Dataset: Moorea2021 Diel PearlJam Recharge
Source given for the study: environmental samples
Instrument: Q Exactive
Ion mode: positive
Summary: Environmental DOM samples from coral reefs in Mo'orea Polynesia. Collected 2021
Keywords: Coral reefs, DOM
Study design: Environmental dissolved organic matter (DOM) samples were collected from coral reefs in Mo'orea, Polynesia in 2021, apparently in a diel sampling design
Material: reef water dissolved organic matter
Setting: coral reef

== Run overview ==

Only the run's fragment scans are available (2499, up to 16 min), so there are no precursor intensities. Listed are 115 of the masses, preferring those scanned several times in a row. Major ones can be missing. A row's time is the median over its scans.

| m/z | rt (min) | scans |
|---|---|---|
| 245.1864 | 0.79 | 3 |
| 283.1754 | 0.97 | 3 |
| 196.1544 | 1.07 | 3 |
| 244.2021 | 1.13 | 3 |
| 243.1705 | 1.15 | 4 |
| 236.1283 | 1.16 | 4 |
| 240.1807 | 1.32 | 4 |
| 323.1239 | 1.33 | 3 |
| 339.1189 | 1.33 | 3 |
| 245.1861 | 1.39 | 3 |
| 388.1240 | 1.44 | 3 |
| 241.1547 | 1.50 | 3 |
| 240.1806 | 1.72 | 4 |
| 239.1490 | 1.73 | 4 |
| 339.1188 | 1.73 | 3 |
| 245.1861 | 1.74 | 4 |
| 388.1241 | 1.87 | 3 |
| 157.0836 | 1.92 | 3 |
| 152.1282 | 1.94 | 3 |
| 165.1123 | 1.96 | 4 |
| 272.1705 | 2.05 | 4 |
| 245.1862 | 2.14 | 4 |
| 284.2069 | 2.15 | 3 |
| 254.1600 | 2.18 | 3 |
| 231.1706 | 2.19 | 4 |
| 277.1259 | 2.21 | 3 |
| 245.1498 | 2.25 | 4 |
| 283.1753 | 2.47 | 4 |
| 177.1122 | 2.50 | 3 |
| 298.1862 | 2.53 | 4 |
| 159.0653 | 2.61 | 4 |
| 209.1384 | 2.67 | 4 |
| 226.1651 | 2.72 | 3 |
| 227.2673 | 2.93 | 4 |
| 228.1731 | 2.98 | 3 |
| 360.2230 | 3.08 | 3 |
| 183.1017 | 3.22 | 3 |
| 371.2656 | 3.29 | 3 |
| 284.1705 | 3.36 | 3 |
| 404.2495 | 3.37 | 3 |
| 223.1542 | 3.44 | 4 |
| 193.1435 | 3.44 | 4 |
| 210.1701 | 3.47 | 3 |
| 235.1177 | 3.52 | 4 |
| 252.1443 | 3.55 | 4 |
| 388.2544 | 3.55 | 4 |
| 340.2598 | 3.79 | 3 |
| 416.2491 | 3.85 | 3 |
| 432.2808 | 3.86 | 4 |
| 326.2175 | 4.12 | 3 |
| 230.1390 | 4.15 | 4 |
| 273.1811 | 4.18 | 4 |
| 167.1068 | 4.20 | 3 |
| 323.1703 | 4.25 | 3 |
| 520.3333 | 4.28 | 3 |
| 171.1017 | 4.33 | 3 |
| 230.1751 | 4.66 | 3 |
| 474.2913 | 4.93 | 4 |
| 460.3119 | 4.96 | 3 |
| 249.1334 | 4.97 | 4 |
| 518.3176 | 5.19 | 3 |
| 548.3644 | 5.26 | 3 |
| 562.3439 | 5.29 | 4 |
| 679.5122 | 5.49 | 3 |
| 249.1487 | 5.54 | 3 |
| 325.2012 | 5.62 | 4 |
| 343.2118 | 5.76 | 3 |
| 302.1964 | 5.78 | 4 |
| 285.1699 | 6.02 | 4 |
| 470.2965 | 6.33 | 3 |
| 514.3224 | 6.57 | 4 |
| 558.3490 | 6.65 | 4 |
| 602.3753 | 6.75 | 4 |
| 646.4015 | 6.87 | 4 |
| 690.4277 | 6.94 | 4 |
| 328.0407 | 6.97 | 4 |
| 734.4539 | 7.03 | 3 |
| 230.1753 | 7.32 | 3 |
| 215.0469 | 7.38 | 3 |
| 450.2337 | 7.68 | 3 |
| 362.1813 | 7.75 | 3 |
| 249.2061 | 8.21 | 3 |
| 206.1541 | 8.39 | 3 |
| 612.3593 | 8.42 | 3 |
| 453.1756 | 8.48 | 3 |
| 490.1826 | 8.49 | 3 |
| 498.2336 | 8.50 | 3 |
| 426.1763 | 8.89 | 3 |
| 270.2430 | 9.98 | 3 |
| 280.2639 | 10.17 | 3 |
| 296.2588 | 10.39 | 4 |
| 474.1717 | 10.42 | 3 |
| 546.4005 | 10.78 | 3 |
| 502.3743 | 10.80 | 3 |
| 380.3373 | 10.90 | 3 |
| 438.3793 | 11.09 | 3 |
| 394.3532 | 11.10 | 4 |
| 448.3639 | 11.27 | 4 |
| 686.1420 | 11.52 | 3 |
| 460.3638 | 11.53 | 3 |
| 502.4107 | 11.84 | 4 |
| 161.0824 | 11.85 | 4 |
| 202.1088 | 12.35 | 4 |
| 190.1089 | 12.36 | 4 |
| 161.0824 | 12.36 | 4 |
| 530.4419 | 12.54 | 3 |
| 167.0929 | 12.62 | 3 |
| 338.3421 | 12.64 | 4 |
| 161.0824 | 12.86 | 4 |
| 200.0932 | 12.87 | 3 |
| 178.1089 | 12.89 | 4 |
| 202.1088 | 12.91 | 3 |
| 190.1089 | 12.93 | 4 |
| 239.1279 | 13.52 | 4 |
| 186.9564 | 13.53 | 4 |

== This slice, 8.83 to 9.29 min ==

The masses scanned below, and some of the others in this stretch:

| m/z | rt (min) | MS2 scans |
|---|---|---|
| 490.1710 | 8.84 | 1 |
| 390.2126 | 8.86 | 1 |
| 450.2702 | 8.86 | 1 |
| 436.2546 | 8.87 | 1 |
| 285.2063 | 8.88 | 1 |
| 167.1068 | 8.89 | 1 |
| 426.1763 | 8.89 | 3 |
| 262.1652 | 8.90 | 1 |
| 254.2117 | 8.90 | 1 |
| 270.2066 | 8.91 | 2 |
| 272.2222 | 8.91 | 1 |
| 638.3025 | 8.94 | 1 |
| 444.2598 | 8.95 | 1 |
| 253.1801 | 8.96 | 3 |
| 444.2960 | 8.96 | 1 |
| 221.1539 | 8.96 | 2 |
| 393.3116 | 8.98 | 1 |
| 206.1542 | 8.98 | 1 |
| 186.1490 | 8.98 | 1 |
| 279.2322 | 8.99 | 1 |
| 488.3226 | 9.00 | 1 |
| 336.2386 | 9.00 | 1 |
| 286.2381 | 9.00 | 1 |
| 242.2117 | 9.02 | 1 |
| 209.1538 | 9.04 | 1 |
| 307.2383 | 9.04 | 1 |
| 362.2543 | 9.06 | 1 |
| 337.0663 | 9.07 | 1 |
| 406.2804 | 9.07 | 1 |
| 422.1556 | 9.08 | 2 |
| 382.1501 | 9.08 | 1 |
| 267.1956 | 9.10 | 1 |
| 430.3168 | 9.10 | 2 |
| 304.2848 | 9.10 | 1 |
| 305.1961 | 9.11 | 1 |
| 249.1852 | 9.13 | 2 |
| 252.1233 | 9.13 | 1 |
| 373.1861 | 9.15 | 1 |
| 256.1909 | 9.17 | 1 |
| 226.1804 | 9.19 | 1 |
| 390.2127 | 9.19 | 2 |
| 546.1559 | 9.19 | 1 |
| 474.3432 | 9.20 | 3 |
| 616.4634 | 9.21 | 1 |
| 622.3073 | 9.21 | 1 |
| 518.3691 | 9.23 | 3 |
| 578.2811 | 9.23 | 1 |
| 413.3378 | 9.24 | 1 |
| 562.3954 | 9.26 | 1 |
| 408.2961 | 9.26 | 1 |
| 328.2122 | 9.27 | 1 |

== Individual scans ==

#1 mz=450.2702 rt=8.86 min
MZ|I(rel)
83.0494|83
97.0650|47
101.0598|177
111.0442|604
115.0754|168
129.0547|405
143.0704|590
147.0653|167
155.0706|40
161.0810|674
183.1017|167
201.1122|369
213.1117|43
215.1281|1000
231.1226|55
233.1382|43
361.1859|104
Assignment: Ion C21H40NO9+, likely [M+NH4]+ of C21H36O9; structure open.
Assigned peaks:
83.0494: C5H7O+
97.0650: C6H9O+
101.0598: C5H9O2+
111.0442: C6H7O2+
115.0754: C6H11O2+
129.0547: C6H9O3+
143.0704: C7H11O3+
147.0653: C6H11O4+
155.0706: C8H11O3+
161.0810: C7H13O4+
183.1017: C10H15O3+
201.1122: C10H17O4+
213.1117: C11H17O4+
215.1281: C11H19O4+
231.1226: C11H19O5+
233.1382: C11H21O5+
361.1859: C17H29O8+ (C4H11NO lost)

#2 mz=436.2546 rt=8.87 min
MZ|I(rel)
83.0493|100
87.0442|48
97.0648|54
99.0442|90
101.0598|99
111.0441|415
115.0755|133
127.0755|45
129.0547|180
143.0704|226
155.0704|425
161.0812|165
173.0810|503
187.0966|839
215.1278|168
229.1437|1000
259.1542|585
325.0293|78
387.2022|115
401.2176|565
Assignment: Ion C20H38NO9+, likely [M+NH4]+ of C20H34O9; structure open.
Assigned peaks:
83.0493: C5H7O+
87.0442: C4H7O2+
97.0648: C6H9O+
99.0442: C5H7O2+
101.0598: C5H9O2+
111.0441: C6H7O2+
115.0755: C6H11O2+
127.0755: C7H11O2+
129.0547: C6H9O3+
143.0704: C7H11O3+
155.0704: C8H11O3+
161.0812: C7H13O4+
173.0810: C8H13O4+
187.0966: C9H15O4+
215.1278: C11H19O4+
229.1437: C12H21O4+
259.1542: C13H23O5+
387.2022: C19H31O8+
401.2176: C20H33O8+ (H2O + NH3 lost)

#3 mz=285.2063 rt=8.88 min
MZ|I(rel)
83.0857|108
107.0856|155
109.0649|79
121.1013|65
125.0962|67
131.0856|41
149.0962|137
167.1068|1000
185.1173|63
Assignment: The ion is C16H29O4+.
Assigned peaks:
83.0857: C6H11+
107.0856: C8H11+
109.0649: C7H9O+
121.1013: C9H13+
125.0962: C8H13O+
131.0856: C10H11+
149.0962: C10H13O+
167.1068: C10H15O2+
185.1173: C10H17O3+

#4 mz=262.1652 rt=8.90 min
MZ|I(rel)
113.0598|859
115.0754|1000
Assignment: The ion is C12H24NO5+.
Assigned peaks:
113.0598: C6H9O2+
115.0754: C6H11O2+

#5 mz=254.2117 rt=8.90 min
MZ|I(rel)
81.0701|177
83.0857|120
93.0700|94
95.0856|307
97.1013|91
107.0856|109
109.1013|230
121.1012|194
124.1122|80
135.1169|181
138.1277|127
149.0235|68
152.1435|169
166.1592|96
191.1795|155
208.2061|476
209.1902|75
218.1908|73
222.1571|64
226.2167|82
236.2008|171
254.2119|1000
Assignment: The ion is C15H28NO2+.
Assigned peaks:
81.0701: C6H9+
83.0857: C6H11+
93.0700: C7H9+
95.0856: C7H11+
97.1013: C7H13+
107.0856: C8H11+
109.1013: C8H13+
121.1012: C9H13+
124.1122: C8H14N+
135.1169: C10H15+
138.1277: C9H16N+
152.1435: C10H18N+
166.1592: C11H20N+ (C4H8O2 lost)
191.1795: C14H23+ (CH5NO2 lost)
208.2061: C14H26N+ (CH2O2 lost)
209.1902: C14H25O+ (CH3NO lost)
218.1908: C15H24N+ (2 H2O lost)
226.2167: C14H28NO+ (CO lost)
236.2008: C15H26NO+ (H2O lost)
254.2119: precursor

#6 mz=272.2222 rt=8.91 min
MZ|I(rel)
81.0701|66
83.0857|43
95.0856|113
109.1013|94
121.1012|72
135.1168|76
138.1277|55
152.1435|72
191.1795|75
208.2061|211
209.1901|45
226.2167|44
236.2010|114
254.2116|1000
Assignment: Ion C15H30NO3+, likely [M+H]+ of C15H29NO3; structure open.
Assigned peaks:
81.0701: C6H9+
83.0857: C6H11+
95.0856: C7H11+
109.1013: C8H13+
121.1012: C9H13+
135.1168: C10H15+
138.1277: C9H16N+
152.1435: C10H18N+
191.1795: C14H23+
208.2061: C14H26N+ (CH2O2 + H2O lost)
209.1901: C14H25O+ (CH5NO2 lost)
226.2167: C14H28NO+ (CH2O2 lost)
236.2010: C15H26NO+ (2 H2O lost)
254.2116: C15H28NO2+ (H2O lost)
Structure candidates for C15H29NO3 [M+H]+, most likely first:
0.16 15-amino-15-oxopentadecanoic acid, NC(=O)CCCCCCCCCCCCCC(=O)O (in silico)
0.84 other

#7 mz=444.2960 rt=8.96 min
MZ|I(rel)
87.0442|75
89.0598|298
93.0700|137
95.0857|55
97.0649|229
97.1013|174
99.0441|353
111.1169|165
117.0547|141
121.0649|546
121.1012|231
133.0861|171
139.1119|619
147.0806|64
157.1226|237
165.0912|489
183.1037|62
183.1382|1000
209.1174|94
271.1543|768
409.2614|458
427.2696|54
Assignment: Ion C23H42NO7+, likely [M+NH4]+ of C23H38O7; structure open.
Assigned peaks:
87.0442: C4H7O2+
89.0598: C4H9O2+
93.0700: C7H9+
95.0857: C7H11+
97.0649: C6H9O+
97.1013: C7H13+
99.0441: C5H7O2+
111.1169: C8H15+
117.0547: C5H9O3+
121.0649: C8H9O+
121.1012: C9H13+
133.0861: C6H13O3+
139.1119: C9H15O+
147.0806: C10H11O+
157.1226: C9H17O2+
165.0912: C10H13O2+
183.1382: C11H19O2+
209.1174: C12H17O3+
271.1543: C14H23O5+
427.2696: C23H39O7+ (NH3 lost)

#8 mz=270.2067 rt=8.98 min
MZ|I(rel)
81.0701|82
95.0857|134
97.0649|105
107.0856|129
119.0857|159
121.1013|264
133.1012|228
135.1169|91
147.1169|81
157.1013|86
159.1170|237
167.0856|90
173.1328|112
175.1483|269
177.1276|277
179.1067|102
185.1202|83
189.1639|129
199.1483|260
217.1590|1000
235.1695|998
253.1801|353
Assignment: Ion C15H28NO3+, likely [M+NH4]+ of C15H24O3; structure open.
Assigned peaks:
81.0701: C6H9+
95.0857: C7H11+
97.0649: C6H9O+
107.0856: C8H11+
119.0857: C9H11+
121.1013: C9H13+
133.1012: C10H13+
135.1169: C10H15+
147.1169: C11H15+
157.1013: C12H13+
159.1170: C12H15+
173.1328: C13H17+
175.1483: C13H19+
177.1276: C12H17O+
189.1639: C14H21+
199.1483: C15H19+
217.1590: C15H21O+ (2 H2O + NH3 lost)
235.1695: C15H23O2+ (H2O + NH3 lost)
253.1801: C15H25O3+ (NH3 lost)

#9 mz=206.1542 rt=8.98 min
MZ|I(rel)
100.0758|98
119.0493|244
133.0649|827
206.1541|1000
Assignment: Ion C13H20NO+, likely [M+H]+ of C13H19NO; structure open. Likely class: Benzene and substituted derivatives.
Assigned peaks:
100.0758: C5H10NO+
119.0493: C8H7O+ (C5H13N lost)
133.0649: C9H9O+ (C4H11N lost)
206.1541: precursor

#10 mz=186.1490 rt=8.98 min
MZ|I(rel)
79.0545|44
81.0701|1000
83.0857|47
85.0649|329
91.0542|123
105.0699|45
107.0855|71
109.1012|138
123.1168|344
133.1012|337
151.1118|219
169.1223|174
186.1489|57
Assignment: The ion is C10H20NO2+.
Assigned peaks:
79.0545: C6H7+
81.0701: C6H9+
83.0857: C6H11+
85.0649: C5H9O+
91.0542: C7H7+
105.0699: C8H9+
107.0855: C8H11+
109.1012: C8H13+ (C2H7NO2 lost)
123.1168: C9H15+ (CH5NO2 lost)
133.1012: C10H13+ (2 H2O + NH3 lost)
151.1118: C10H15O+ (H2O + NH3 lost)
169.1223: C10H17O2+ (NH3 lost)
186.1489: precursor

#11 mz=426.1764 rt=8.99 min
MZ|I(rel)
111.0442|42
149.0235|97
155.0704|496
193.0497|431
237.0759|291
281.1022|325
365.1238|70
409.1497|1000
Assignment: Ion C20H28NO9+, likely [M+NH4]+ of C20H24O9; structure open. Likely class: Carboxylic acids and derivatives.
Assigned peaks:
111.0442: C6H7O2+
149.0235: C8H5O3+
155.0704: C8H11O3+
193.0497: C10H9O4+
237.0759: C12H13O5+
281.1022: C14H17O6+
365.1238: C18H21O8+ (C2H7NO lost)
409.1497: C20H25O9+ (NH3 lost)
Structure candidates for C20H24O9 [M+NH4]+, most likely first:
0.10 O=C1CCCCC(=O)OCCOC(=O)c2cccc(c2)C(=O)OCCOCCO1
0.05 O=C1CCCCC(=O)OCCOC(=O)c2ccccc2C(=O)OCCOCCO1
0.85 other

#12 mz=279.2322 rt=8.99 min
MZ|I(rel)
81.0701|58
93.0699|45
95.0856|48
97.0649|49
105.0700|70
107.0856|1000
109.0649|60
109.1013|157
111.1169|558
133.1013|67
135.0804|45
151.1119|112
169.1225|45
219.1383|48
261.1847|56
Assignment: The ion is C18H31O2+.
Assigned peaks:
81.0701: C6H9+
93.0699: C7H9+
95.0856: C7H11+
97.0649: C6H9O+
105.0700: C8H9+
107.0856: C8H11+
109.0649: C7H9O+
109.1013: C8H13+
111.1169: C8H15+
133.1013: C10H13+
135.0804: C9H11O+
151.1119: C10H15O+
169.1225: C10H17O2+

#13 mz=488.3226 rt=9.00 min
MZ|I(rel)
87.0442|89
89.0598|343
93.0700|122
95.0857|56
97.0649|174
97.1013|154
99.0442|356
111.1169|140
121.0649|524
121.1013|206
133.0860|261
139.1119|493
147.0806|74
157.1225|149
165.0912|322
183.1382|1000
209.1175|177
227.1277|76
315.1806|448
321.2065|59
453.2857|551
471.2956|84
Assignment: Ion C25H46NO8+, likely [M+NH4]+ of C25H42O8; structure open.
Assigned peaks:
87.0442: C4H7O2+
89.0598: C4H9O2+
93.0700: C7H9+
95.0857: C7H11+
97.0649: C6H9O+
97.1013: C7H13+
99.0442: C5H7O2+
111.1169: C8H15+
121.0649: C8H9O+
121.1013: C9H13+
133.0860: C6H13O3+
139.1119: C9H15O+
147.0806: C10H11O+
157.1225: C9H17O2+
165.0912: C10H13O2+
183.1382: C11H19O2+
209.1175: C12H17O3+
227.1277: C12H19O4+
315.1806: C16H27O6+
453.2857: C25H41O7+ (H2O + NH3 lost)
471.2956: C25H43O8+ (NH3 lost)

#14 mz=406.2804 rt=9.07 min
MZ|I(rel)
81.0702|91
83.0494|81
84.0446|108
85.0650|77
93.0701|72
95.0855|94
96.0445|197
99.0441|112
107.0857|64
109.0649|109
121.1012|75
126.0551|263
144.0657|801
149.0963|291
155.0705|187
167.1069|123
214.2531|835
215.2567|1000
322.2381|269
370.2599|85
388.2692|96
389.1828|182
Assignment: Tentative composition C20H40NO7+.
Assigned peaks:
81.0702: C6H9+
83.0494: C5H7O+
84.0446: C4H6NO+
85.0650: C5H9O+
93.0701: C7H9+
95.0855: C7H11+
96.0445: C5H6NO+
99.0441: C5H7O2+
107.0857: C8H11+
109.0649: C7H9O+
121.1012: C9H13+
126.0551: C6H8NO2+
144.0657: C6H10NO3+
149.0963: C10H13O+
155.0705: C8H11O3+
167.1069: C10H15O2+
214.2531: C14H32N+
322.2381: C19H32NO3+
370.2599: C20H36NO5+ (2 H2O lost)
388.2692: C20H38NO6+ (H2O lost)
Structure candidates for C20H39NO7 [M+H]+, most likely first:
0.08 CCCCCCCCCCCC(O)CC(=O)NC1C(O)OC(CO)C(O)C1O (in silico)
0.05 CCCCCCCCCCCC(O)CC(=O)OC1C(N)C(O)OC(CO)C1O
0.04 CCCCCCCCCCCC(O)CC(=O)NC(C=O)C(O)C(O)C(O)CO
0.83 other

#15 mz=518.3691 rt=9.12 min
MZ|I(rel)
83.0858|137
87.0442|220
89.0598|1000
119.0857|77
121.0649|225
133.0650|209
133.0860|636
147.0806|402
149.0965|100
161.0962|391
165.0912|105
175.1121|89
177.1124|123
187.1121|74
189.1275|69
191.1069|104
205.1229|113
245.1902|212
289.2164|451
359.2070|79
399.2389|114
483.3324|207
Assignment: Ion C27H52NO8+, likely [M+NH4]+ of C27H48O8; structure open.
Assigned peaks:
83.0858: C6H11+
87.0442: C4H7O2+
119.0857: C9H11+
121.0649: C8H9O+
133.0650: C9H9O+
147.0806: C10H11O+
149.0965: C10H13O+
161.0962: C11H13O+
165.0912: C10H13O2+
175.1121: C12H15O+
187.1121: C13H15O+
189.1275: C13H17O+
191.1069: C12H15O2+
205.1229: C13H17O2+
245.1902: C17H25O+
359.2070: C18H31O7+
483.3324: C27H47O7+ (H2O + NH3 lost)

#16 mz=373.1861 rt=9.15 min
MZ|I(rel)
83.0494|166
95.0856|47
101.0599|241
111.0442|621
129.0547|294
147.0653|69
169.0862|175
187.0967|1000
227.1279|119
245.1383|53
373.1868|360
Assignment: The ion is C18H29O8+.
Assigned peaks:
83.0494: C5H7O+
95.0856: C7H11+
101.0599: C5H9O2+
111.0442: C6H7O2+
129.0547: C6H9O3+
147.0653: C6H11O4+
169.0862: C9H13O3+
187.0967: C9H15O4+
227.1279: C12H19O4+
245.1383: C12H21O5+
373.1868: precursor

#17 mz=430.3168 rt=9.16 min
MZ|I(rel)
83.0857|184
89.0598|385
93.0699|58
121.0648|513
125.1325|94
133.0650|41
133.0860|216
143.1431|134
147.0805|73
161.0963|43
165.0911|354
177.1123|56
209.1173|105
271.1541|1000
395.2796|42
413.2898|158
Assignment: The ion is C23H44NO6+.
Assigned peaks:
83.0857: C6H11+
93.0699: C7H9+
121.0648: C8H9O+
125.1325: C9H17+
133.0650: C9H9O+
143.1431: C9H19O+
147.0805: C10H11O+
161.0963: C11H13O+
165.0911: C10H13O2+
209.1173: C12H17O3+
271.1541: C14H23O5+
395.2796: C23H39O5+ (H2O + NH3 lost)
413.2898: C23H41O6+ (NH3 lost)

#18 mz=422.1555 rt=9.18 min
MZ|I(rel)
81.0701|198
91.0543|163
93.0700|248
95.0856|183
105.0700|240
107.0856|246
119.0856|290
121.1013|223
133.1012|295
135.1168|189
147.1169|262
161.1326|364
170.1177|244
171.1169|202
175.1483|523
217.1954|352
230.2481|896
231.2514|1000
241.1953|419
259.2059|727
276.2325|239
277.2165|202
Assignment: Low-mass fragments fit 171.1169 C13H15+, 170.1177 C9H16NO2+, 161.1326 C12H17+, 147.1169 C11H15+, 135.1168 C10H15+, 133.1012 C10H13+, 121.1013 C9H13+, 119.0856 C9H11+, 107.0856 C8H11+, 105.0700 C8H9+, 95.0856 C7H11+, 93.0700 C7H9+, 91.0543 C7H7+, 81.0701 C6H9+. Often a marker: 91.0543 (benzyl or tropylium); isomers are possible. Formula: undetermined. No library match.

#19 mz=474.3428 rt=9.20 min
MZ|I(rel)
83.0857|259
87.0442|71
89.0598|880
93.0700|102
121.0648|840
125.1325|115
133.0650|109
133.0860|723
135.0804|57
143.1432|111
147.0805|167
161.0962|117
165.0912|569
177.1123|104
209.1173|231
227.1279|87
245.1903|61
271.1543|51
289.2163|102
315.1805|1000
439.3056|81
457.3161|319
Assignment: Ion C25H48NO7+, likely [M+NH4]+ of C25H44O7; structure open. Likely class: Benzene and substituted derivatives.
Assigned peaks:
83.0857: C6H11+
87.0442: C4H7O2+
93.0700: C7H9+
121.0648: C8H9O+
125.1325: C9H17+
133.0650: C9H9O+
135.0804: C9H11O+
143.1432: C9H19O+
147.0805: C10H11O+
161.0962: C11H13O+
165.0912: C10H13O2+
209.1173: C12H17O3+
227.1279: C12H19O4+
245.1903: C17H25O+
271.1543: C14H23O5+
315.1805: C16H27O6+
439.3056: C25H43O6+ (H2O + NH3 lost)
457.3161: C25H45O7+ (NH3 lost)

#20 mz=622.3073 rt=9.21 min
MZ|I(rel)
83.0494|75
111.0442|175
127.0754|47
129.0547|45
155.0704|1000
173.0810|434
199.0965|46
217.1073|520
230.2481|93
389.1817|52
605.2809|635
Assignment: Ion C28H48NO14+, likely [M+NH4]+ of C28H44O14; structure open.
Assigned peaks:
83.0494: C5H7O+
111.0442: C6H7O2+
127.0754: C7H11O2+
129.0547: C6H9O3+
155.0704: C8H11O3+
173.0810: C8H13O4+
199.0965: C10H15O4+
217.1073: C10H17O5+
230.2481: C14H32NO+
389.1817: C18H29O9+
605.2809: C28H45O14+ (NH3 lost)

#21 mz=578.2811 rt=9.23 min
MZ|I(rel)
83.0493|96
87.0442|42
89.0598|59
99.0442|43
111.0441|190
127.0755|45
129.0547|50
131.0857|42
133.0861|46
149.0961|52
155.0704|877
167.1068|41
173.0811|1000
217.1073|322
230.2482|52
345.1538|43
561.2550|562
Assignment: Ion C26H44NO13+, likely [M+NH4]+ of C26H40O13; structure open.
Assigned peaks:
83.0493: C5H7O+
87.0442: C4H7O2+
89.0598: C4H9O2+
99.0442: C5H7O2+
111.0441: C6H7O2+
127.0755: C7H11O2+
129.0547: C6H9O3+
131.0857: C10H11+
133.0861: C6H13O3+
149.0961: C10H13O+
155.0704: C8H11O3+
167.1068: C10H15O2+
173.0811: C8H13O4+
217.1073: C10H17O5+
230.2482: C14H32NO+
345.1538: C16H25O8+
561.2550: C26H41O13+ (NH3 lost)

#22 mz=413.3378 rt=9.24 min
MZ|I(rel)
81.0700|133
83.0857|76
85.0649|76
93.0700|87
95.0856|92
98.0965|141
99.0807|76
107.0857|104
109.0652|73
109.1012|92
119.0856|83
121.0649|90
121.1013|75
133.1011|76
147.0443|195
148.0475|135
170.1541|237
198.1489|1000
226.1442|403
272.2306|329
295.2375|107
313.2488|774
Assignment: The ion is C23H45N2O4+.
Assigned peaks:
81.0700: C6H9+
83.0857: C6H11+
85.0649: C5H9O+
93.0700: C7H9+
95.0856: C7H11+
98.0965: C6H12N+
99.0807: C6H11O+
107.0857: C8H11+
109.0652: C7H9O+
109.1012: C8H13+
119.0856: C9H11+
121.0649: C8H9O+
121.1013: C9H13+
133.1011: C10H13+
147.0443: C9H7O2+
170.1541: C10H20NO+
198.1489: C11H20NO2+
226.1442: C12H20NO3+
295.2375: C17H31N2O2+
313.2488: C17H33N2O3+

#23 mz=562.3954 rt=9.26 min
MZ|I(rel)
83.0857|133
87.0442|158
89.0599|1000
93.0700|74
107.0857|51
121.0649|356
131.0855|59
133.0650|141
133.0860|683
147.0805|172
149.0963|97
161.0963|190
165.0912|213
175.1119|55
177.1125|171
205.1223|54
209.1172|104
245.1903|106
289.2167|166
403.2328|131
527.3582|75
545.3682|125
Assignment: Ion C29H56NO9+, likely [M+NH4]+ of C29H52O9; structure open.
Assigned peaks:
83.0857: C6H11+
87.0442: C4H7O2+
89.0599: C4H9O2+
93.0700: C7H9+
107.0857: C8H11+
121.0649: C8H9O+
131.0855: C10H11+
133.0650: C9H9O+
133.0860: C6H13O3+
147.0805: C10H11O+
149.0963: C10H13O+
161.0963: C11H13O+
165.0912: C10H13O2+
175.1119: C12H15O+
177.1125: C8H17O4+
205.1223: C13H17O2+
209.1172: C12H17O3+
245.1903: C17H25O+
289.2167: C19H29O2+
403.2328: C20H35O8+
527.3582: C29H51O8+ (H2O + NH3 lost)
545.3682: C29H53O9+ (NH3 lost)

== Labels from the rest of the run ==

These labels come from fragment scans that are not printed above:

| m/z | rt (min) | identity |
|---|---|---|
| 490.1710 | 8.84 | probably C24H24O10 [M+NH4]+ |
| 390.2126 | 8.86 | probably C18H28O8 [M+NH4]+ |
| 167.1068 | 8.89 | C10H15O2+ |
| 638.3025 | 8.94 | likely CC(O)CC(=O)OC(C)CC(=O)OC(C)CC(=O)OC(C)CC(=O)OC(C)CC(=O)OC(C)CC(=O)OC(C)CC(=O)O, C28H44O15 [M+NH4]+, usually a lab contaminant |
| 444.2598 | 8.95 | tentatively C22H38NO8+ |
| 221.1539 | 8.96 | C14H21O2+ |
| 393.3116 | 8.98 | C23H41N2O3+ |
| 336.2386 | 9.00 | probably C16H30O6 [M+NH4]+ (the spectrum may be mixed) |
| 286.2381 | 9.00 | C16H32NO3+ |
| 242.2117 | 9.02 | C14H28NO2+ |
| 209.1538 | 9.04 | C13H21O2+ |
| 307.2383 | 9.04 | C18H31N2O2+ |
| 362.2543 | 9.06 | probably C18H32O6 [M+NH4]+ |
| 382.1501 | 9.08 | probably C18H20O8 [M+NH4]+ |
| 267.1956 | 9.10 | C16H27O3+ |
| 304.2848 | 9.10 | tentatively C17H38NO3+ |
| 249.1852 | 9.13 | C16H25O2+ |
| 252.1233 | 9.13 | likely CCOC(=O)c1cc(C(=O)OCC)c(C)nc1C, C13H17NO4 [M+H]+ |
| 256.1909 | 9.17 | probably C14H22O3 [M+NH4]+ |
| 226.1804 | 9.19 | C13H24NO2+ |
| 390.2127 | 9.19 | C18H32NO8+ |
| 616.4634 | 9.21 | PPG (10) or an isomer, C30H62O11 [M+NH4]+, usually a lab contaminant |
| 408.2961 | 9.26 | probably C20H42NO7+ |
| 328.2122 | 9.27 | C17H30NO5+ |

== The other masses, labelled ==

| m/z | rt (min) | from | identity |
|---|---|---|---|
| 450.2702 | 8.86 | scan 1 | probably C21H36O9 [M+NH4]+ |
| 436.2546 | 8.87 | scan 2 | probably C20H34O9 [M+NH4]+, in a PEG-type series, so probably a contaminant |
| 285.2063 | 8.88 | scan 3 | C16H29O4+ |
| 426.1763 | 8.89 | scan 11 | probably C20H24O9 [M+NH4]+ |
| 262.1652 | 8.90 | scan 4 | C12H24NO5+ |
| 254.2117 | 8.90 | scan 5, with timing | probably [M+H-H2O]+ of the molecule that gives 272.2222 (C15H29NO3) |
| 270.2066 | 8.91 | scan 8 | probably C15H24O3 [M+NH4]+ |
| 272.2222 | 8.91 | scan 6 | probably C15H29NO3 [M+H]+ |
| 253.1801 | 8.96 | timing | probably [M+H]+ of the molecule that gives 270.2066 (C15H24O3) |
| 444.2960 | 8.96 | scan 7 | probably C23H38O7 [M+NH4]+ |
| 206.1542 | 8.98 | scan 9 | probably C13H19NO [M+H]+ |
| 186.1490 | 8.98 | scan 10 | C10H20NO2+ |
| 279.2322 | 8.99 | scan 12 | C18H31O2+ |
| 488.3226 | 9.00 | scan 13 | probably C25H42O8 [M+NH4]+ |
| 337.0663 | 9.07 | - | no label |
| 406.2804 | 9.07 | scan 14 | tentatively C20H40NO7+ |
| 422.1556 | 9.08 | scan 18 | no label |
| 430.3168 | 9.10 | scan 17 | C23H44NO6+ |
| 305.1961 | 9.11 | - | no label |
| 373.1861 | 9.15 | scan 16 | C18H29O8+ |
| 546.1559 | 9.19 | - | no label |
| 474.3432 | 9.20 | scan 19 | probably C25H44O7 [M+NH4]+ |
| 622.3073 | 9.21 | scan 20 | probably C28H44O14 [M+NH4]+ |
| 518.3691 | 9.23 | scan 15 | probably C27H48O8 [M+NH4]+ |
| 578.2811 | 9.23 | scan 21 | probably C26H40O13 [M+NH4]+ |
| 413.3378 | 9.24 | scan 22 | C23H45N2O4+ |
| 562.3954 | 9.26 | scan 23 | probably C29H52O9 [M+NH4]+ |

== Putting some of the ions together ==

- At 8.91 min, 2 masses probably come from one molecule, C15H24O3: 270.2066 [M+NH4]+ and 253.1801 [M+H]+.
- At 8.91 min, 2 masses probably come from one molecule, C15H29NO3: 272.2222 [M+H]+ and 254.2117 [M+H-H2O]+.